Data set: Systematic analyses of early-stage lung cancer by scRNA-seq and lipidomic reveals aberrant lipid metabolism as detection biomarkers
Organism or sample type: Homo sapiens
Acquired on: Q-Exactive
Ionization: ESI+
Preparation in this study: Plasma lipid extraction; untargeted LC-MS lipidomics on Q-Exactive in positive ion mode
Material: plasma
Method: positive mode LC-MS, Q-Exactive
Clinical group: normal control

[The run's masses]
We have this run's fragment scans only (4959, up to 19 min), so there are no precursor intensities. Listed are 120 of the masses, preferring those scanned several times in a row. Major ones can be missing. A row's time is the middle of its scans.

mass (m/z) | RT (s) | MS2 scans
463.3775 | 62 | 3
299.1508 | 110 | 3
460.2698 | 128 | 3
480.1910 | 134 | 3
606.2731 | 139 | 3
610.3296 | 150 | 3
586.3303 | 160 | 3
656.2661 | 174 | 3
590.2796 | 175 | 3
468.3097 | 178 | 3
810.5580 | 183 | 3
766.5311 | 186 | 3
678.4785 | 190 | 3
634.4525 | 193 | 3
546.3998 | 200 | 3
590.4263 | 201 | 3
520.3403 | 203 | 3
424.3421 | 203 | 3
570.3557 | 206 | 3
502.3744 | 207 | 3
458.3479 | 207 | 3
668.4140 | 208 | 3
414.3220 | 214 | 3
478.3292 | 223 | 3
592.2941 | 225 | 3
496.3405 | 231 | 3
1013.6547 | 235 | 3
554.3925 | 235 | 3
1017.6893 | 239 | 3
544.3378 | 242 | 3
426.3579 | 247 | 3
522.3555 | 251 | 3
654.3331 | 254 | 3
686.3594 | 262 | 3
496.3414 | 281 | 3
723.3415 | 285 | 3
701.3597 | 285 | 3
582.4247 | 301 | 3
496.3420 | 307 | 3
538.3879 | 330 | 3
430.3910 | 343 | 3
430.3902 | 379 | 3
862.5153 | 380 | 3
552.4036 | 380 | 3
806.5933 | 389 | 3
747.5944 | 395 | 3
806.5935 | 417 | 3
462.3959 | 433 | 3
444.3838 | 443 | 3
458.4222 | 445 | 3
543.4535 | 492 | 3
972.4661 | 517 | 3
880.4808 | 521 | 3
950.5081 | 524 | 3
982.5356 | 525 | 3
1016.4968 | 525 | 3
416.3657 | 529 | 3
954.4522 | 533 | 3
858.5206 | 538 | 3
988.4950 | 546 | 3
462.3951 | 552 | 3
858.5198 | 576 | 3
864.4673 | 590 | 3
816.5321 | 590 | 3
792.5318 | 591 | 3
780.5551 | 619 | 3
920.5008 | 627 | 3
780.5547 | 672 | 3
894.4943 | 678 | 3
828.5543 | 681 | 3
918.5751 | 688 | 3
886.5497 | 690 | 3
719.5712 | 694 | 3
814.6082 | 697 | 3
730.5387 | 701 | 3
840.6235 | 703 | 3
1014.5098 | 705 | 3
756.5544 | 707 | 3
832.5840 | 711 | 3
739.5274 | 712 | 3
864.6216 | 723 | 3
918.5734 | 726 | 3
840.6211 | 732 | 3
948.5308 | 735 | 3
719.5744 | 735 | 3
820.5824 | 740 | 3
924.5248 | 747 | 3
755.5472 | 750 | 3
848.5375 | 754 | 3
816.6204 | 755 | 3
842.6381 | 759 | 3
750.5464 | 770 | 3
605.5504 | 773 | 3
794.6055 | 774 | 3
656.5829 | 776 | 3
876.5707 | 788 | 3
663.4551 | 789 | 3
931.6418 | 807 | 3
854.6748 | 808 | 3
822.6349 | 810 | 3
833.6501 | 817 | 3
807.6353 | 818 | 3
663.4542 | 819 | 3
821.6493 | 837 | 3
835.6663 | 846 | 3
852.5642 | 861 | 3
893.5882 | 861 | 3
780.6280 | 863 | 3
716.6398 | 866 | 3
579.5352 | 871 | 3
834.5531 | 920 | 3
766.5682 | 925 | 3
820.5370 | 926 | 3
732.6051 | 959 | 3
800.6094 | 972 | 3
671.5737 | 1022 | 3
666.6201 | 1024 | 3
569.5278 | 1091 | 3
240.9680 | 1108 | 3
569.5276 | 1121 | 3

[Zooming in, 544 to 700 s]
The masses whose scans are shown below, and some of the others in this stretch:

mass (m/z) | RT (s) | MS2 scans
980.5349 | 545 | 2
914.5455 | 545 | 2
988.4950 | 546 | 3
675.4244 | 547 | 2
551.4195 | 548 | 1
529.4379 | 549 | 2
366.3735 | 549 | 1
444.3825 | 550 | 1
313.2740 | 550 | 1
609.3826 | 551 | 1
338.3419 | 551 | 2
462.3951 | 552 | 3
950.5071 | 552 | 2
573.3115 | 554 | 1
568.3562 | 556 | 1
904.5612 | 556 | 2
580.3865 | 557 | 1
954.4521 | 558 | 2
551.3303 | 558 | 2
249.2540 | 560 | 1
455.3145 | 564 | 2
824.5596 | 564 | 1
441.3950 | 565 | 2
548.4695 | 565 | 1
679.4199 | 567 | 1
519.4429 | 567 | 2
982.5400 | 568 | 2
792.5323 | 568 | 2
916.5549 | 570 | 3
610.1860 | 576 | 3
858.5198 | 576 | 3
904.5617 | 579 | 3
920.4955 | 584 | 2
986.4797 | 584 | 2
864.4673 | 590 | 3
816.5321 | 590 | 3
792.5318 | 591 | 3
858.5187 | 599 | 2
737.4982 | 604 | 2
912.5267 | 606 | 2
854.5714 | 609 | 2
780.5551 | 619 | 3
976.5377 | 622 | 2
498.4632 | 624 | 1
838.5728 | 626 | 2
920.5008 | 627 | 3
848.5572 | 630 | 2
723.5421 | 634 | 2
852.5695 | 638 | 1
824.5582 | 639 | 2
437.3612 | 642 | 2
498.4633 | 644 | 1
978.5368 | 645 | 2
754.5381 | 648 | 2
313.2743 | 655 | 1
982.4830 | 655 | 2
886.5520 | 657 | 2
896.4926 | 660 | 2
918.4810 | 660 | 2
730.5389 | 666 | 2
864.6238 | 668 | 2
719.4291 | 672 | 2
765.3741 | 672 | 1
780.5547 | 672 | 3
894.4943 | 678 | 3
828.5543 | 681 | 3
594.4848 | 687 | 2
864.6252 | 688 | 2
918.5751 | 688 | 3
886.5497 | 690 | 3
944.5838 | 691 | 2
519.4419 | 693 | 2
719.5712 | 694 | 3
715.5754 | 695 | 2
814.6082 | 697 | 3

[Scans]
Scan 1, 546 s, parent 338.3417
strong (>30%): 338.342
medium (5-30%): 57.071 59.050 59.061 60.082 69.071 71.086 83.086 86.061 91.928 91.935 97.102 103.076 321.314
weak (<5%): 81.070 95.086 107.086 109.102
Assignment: Ion formula C22H44NO+; adduct and structure open.
Peaks:
  m/z 57.071 C4H9+
  m/z 59.050 C3H7O+
  m/z 60.082 C3H10N+
  m/z 69.071 C5H9+
  m/z 71.086 C5H11+
  m/z 81.070 C6H9+
  m/z 83.086 C6H11+
  m/z 86.061 C4H8NO+
  m/z 95.086 C7H11+
  m/z 97.102 C7H13+
  m/z 107.086 C8H11+
  m/z 109.102 C8H13+
  m/z 321.314 C22H41O+
  m/z 338.342 C22H44NO+ precursor

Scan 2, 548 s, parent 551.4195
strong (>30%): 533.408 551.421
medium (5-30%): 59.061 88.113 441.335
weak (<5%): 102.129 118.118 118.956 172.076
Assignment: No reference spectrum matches. Candidate ion formulas, none certain: C30H55N4O5+ 0.25; C33H56N2NaO3+ 0.23. Small ions: 102.129 C6H16N+, 88.113 C5H14N+, 59.061 C2H7N2+.

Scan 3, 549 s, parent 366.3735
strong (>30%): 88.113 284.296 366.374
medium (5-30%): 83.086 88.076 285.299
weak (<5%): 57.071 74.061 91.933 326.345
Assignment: Likely formula C24H47NO ([M+H]+, ion C24H48NO+).
Peaks:
  m/z 83.086 C6H11+
  m/z 88.076 C4H10NO+
  m/z 88.113 C5H14N+
  m/z 284.296 C18H38NO+
  m/z 366.374 C24H48NO+ precursor

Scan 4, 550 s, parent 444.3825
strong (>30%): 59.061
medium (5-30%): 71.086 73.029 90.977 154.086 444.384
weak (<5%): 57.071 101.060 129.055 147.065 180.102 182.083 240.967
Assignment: Ion formula probably C29H50NO2+. Another ion of the same compound would help confirm this. Much of the strong signal is not assigned to this ion.

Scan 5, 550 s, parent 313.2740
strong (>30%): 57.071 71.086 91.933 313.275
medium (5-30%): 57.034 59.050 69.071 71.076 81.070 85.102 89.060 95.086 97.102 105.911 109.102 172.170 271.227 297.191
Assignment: Ion formula C19H37O3+; adduct and structure open. Likely class: Glycerolipids.
Peaks:
  m/z 57.034 C3H5O+
  m/z 57.071 C4H9+
  m/z 59.050 C3H7O+
  m/z 69.071 C5H9+
  m/z 71.086 C5H11+
  m/z 81.070 C6H9+
  m/z 85.102 C6H13+
  m/z 95.086 C7H11+
  m/z 97.102 C7H13+
  m/z 109.102 C8H13+
  m/z 271.227 C16H31O3+
  m/z 313.275 C19H37O3+ precursor

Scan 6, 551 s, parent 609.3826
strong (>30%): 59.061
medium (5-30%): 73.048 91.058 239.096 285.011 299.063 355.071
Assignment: Ion formula probably C36H54N2O4P+. Another ion of the same compound would help confirm this.
Peaks:
  m/z 59.061 C2H7N2+

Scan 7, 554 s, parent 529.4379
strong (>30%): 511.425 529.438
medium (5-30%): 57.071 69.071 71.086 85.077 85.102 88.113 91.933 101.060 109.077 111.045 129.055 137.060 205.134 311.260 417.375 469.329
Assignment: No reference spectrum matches. Candidate ion formulas, none certain: C33H57N2O3+ 0.77. If right, neutral C33H56N2O3, [M+H]+. Assuming C33H57N2O3+: fragment formulas: 511.425 C33H55N2O2+, 417.375 C28H49O2+, 311.260 C19H35O3+, 205.134 C12H17N2O+, 137.060 C8H9O2+, 129.055 C6H9O3+, 111.045 C6H7O2+, 109.077 C6H9N2+, 101.060 C5H9O2+, 88.113 C5H14N+, 85.102 C6H13+, 85.077 C4H9N2+, 71.086 C5H11+, 69.071 C5H9+, 57.071 C4H9+.

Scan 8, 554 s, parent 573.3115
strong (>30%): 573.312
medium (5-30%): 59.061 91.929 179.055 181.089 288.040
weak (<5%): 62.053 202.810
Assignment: Ion formula C34H47NaO4P+; adduct and structure open. Another ion of the same compound would help confirm this.

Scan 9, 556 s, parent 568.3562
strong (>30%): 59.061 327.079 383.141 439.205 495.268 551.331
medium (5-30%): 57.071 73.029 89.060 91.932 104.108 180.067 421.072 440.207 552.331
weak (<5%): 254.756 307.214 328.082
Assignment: Likely formula C34H47O4P ([M+NH4]+, ion C34H51NO4P+). Likely class: Organic phosphoric acids and derivatives.
Candidates for C34H47O4P [M+NH4]+, with the chance of each:
  bis(2,4-ditert-butylphenyl) phenyl phosphate, CC(C)(C)c1ccc(OP(=O)(Oc2ccccc2)Oc2ccc(C(C)(C)C)cc2C(C)(C)C)c(C(C)(C)C)c1 44%
  CC(C)(C)c1ccc(OP(=O)(Oc2ccc(C(C)(C)C)cc2)Oc2ccc(C(C)(C)C)cc2C(C)(C)C)cc1 (in silico) 4%
  not listed 52%
Peaks:
  m/z 57.071 C4H9+
  m/z 327.079 C18H16O4P+
  m/z 383.141 C22H24O4P+
  m/z 439.205 C26H32O4P+
  m/z 495.268 C30H40O4P+
  m/z 551.331 C34H48O4P+
  m/z 552.331 C33H47NO4P+

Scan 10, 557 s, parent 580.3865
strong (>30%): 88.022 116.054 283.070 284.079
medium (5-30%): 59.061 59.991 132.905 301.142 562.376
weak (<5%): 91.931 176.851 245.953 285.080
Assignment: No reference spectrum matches. No confident formula. Precursor loses H2O to 562.376. Small ions: 59.061 C2H7N2+.

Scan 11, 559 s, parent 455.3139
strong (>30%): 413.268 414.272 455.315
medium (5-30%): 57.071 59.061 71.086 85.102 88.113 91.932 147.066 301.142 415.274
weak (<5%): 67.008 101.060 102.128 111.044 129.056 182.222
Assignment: Ion formula probably C27H44NaO4+.
Candidates for C27H44O4 [M+Na]+, with the chance of each:
  1-O-hexadecyl 2-O-propan-2-yl benzene-1,2-dicarboxylate, CCCCCCCCCCCCCCCCOC(=O)c1ccccc1C(=O)OC(C)C 29%
  not listed 71%
Peaks:
  m/z 57.071 C4H9+
  m/z 71.086 C5H11+
  m/z 85.102 C6H13+
  m/z 111.044 C6H7O2+
  m/z 129.056 C6H9O3+
  m/z 147.066 C6H11O4+
  m/z 301.142 C16H22NaO4+
  m/z 413.268 C24H38NaO4+
  m/z 455.315 C27H44NaO4+ precursor

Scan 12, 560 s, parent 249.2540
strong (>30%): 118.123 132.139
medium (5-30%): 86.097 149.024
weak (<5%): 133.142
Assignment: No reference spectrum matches. No confident formula. Small ions: 132.139 C7H18NO+, 118.123 C6H16NO+.

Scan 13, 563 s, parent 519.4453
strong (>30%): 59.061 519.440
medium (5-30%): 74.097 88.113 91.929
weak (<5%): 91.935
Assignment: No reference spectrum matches. No confident formula. Small ions: 88.113 C5H14N+, 74.097 C4H12N+, 59.061 C2H7N2+.

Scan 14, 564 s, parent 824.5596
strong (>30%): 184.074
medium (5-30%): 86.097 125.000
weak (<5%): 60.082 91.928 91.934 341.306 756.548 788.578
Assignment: Likely the lipid PC 36:2 (C44H84NO8P, [M+K]+). Another ion of the same compound would help confirm this.
Peaks:
  m/z 86.097 C5H12N+
  m/z 341.306 C21H41O3+

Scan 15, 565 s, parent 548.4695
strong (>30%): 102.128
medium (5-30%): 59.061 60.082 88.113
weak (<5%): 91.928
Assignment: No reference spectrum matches. No confident formula. Small ions: 102.128 C6H16N+, 88.113 C5H14N+, 60.082 C3H10N+, 59.061 C2H7N2+.

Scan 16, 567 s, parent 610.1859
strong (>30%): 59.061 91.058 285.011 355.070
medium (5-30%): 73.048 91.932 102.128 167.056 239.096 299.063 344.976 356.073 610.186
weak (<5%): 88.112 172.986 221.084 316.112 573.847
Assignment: Reads as siloxane background ion.

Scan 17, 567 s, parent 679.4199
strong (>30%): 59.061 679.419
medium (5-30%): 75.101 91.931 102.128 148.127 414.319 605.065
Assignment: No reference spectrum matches. No confident formula. Small ions: 102.128 C6H16N+, 59.061 C2H7N2+.

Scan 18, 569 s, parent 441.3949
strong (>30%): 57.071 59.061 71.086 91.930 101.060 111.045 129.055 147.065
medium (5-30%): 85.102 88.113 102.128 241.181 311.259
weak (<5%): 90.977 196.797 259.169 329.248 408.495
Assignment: Likely formula C27H52O4 ([M+H]+, ion C27H53O4+). Likely class: Fatty Acyls.
Candidates for C27H52O4 [M+H]+, with the chance of each:
  CCCCCCCCCCCCCOC(=O)CCCCC(=O)OCCCCCCCC (in silico) 14%
  not listed 86%
Peaks:
  m/z 57.071 C4H9+
  m/z 71.086 C5H11+
  m/z 85.102 C6H13+
  m/z 101.060 C5H9O2+
  m/z 111.045 C6H7O2+
  m/z 129.055 C6H9O3+
  m/z 147.065 C6H11O4+
  m/z 241.181 C14H25O3+
  m/z 311.259 C19H35O3+

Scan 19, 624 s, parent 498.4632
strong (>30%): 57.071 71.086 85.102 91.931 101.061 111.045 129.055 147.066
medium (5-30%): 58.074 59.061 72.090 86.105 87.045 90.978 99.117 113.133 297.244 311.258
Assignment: Ion formula probably C31H61O4+. The selected precursor is its M+1 isotope peak.

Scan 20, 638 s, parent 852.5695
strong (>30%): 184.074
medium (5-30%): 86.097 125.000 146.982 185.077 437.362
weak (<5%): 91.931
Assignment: Ion formula probably C47H83NO10P+. A better scan would help confirm this.
Peaks:
  m/z 86.097 C5H12N+
  m/z 125.000 C2H6O4P+
  m/z 184.074 C5H15NO4P+
  m/z 437.362 C27H49O4+

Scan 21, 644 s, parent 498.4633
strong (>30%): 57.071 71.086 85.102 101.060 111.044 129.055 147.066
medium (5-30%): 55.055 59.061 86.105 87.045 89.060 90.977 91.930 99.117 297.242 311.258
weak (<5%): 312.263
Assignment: Ion formula probably C31H61O4+. The selected precursor is its M+1 isotope peak.

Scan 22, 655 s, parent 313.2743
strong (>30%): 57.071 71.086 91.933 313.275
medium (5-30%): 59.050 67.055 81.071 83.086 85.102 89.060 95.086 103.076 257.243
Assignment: Likely the lipid MG 16:0 (C19H38O4, [M+H-H2O]+).
Peaks:
  m/z 57.071 C4H9+
  m/z 59.050 C3H7O+
  m/z 67.055 C5H7+
  m/z 71.086 C5H11+
  m/z 81.071 C6H9+
  m/z 83.086 C6H11+
  m/z 85.102 C6H13+
  m/z 95.086 C7H11+
  m/z 103.076 C5H11O2+
  m/z 313.275 C19H37O3+ precursor

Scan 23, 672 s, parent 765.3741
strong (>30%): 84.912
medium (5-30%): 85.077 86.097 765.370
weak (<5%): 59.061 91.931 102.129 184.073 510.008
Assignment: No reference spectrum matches. No confident formula. Small ions: 86.097 C5H12N+, 85.077 C4H9N2+.

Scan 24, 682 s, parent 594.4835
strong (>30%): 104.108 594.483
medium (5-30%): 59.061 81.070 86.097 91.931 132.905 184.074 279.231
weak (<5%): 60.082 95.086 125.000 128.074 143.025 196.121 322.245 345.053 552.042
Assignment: Likely formula C32H68NO6P ([M+H]+, ion C32H69NO6P+). Likely class: Glycerophospholipids.
Peaks:
  m/z 60.082 C3H10N+
  m/z 81.070 C6H9+
  m/z 86.097 C5H12N+
  m/z 95.086 C7H11+
  m/z 104.108 C5H14NO+
  m/z 125.000 C2H6O4P+
  m/z 184.074 C5H15NO4P+
  m/z 279.231 C18H31O2+
  m/z 594.483 C32H69NO6P+ precursor

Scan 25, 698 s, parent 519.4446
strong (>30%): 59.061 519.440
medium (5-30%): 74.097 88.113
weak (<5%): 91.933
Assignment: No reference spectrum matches. No confident formula. Small ions: 88.113 C5H14N+, 74.097 C4H12N+, 59.061 C2H7N2+.

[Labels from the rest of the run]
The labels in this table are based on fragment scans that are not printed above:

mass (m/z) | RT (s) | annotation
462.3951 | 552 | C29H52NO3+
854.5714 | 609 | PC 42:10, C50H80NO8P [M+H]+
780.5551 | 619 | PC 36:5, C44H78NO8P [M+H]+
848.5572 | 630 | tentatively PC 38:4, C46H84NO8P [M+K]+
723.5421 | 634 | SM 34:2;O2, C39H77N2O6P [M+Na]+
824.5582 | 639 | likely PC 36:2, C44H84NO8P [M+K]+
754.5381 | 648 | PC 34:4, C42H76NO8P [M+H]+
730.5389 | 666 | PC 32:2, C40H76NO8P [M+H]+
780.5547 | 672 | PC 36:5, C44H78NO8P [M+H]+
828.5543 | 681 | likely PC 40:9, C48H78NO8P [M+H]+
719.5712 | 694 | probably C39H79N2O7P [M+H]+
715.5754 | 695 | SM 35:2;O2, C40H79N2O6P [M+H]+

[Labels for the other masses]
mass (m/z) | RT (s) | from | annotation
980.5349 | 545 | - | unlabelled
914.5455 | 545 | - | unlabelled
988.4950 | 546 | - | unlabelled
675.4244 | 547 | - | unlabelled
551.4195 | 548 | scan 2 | unlabelled
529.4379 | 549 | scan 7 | unlabelled
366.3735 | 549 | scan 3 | probably C24H47NO [M+H]+
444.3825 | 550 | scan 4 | tentatively C29H50NO2+ (the spectrum may be mixed)
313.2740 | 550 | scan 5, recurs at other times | C19H37O3+ (perhaps background, or a peak's tail)
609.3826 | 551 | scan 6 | tentatively C36H54N2O4P+
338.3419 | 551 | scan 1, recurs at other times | C22H44NO+ (perhaps background, or a peak's tail)
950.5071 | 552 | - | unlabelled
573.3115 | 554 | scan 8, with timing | probably [M+Na]+ of the molecule that gives 568.3562 (C34H47O4P)
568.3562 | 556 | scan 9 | probably C34H47O4P [M+NH4]+
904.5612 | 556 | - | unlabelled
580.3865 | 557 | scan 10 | unlabelled
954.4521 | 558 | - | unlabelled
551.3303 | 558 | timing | probably [M+H]+ of the molecule that gives 568.3562 (C34H47O4P)
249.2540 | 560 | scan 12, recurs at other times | unlabelled (perhaps background, or a peak's tail)
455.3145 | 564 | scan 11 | tentatively C27H44NaO4+
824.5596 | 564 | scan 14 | likely PC 36:2, C44H84NO8P [M+K]+
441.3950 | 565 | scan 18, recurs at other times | probably C27H52O4 [M+H]+ (perhaps background, or a peak's tail)
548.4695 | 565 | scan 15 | unlabelled
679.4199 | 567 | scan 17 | unlabelled
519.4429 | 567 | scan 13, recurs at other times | unlabelled (perhaps background, or a peak's tail)
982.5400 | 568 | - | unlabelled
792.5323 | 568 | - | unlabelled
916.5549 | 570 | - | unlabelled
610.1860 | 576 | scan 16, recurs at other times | probably a siloxane background ion (perhaps background, or a peak's tail)
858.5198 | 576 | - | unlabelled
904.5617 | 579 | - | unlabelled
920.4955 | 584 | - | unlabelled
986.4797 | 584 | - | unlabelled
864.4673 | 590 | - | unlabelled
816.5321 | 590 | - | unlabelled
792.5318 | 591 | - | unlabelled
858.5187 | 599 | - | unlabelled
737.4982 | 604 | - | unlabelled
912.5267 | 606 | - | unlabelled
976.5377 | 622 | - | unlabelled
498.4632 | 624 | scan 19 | perhaps an isotope peak of C31H61O4+
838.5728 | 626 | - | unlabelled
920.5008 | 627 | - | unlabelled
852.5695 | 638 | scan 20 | tentatively C47H83NO10P+
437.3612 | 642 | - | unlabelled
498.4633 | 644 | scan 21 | perhaps an isotope peak of C31H61O4+
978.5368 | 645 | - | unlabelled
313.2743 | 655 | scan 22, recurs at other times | likely MG 16:0, C19H38O4 [M+H-H2O]+ (perhaps background, or a peak's tail)
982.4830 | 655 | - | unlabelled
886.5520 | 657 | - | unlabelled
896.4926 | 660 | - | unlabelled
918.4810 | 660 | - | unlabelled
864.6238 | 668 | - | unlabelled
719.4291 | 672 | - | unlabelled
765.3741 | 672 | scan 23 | unlabelled
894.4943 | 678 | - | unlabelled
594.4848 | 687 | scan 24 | probably C32H68NO6P [M+H]+
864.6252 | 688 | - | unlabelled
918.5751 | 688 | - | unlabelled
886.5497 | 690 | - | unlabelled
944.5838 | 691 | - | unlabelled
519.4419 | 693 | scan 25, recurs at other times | unlabelled (perhaps background, or a peak's tail)
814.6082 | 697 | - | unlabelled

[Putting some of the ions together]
- At 556 s, 3 masses probably come from one molecule, C34H47O4P: 568.3562 [M+NH4]+, 551.3303 [M+H]+ and 573.3115 [M+Na]+.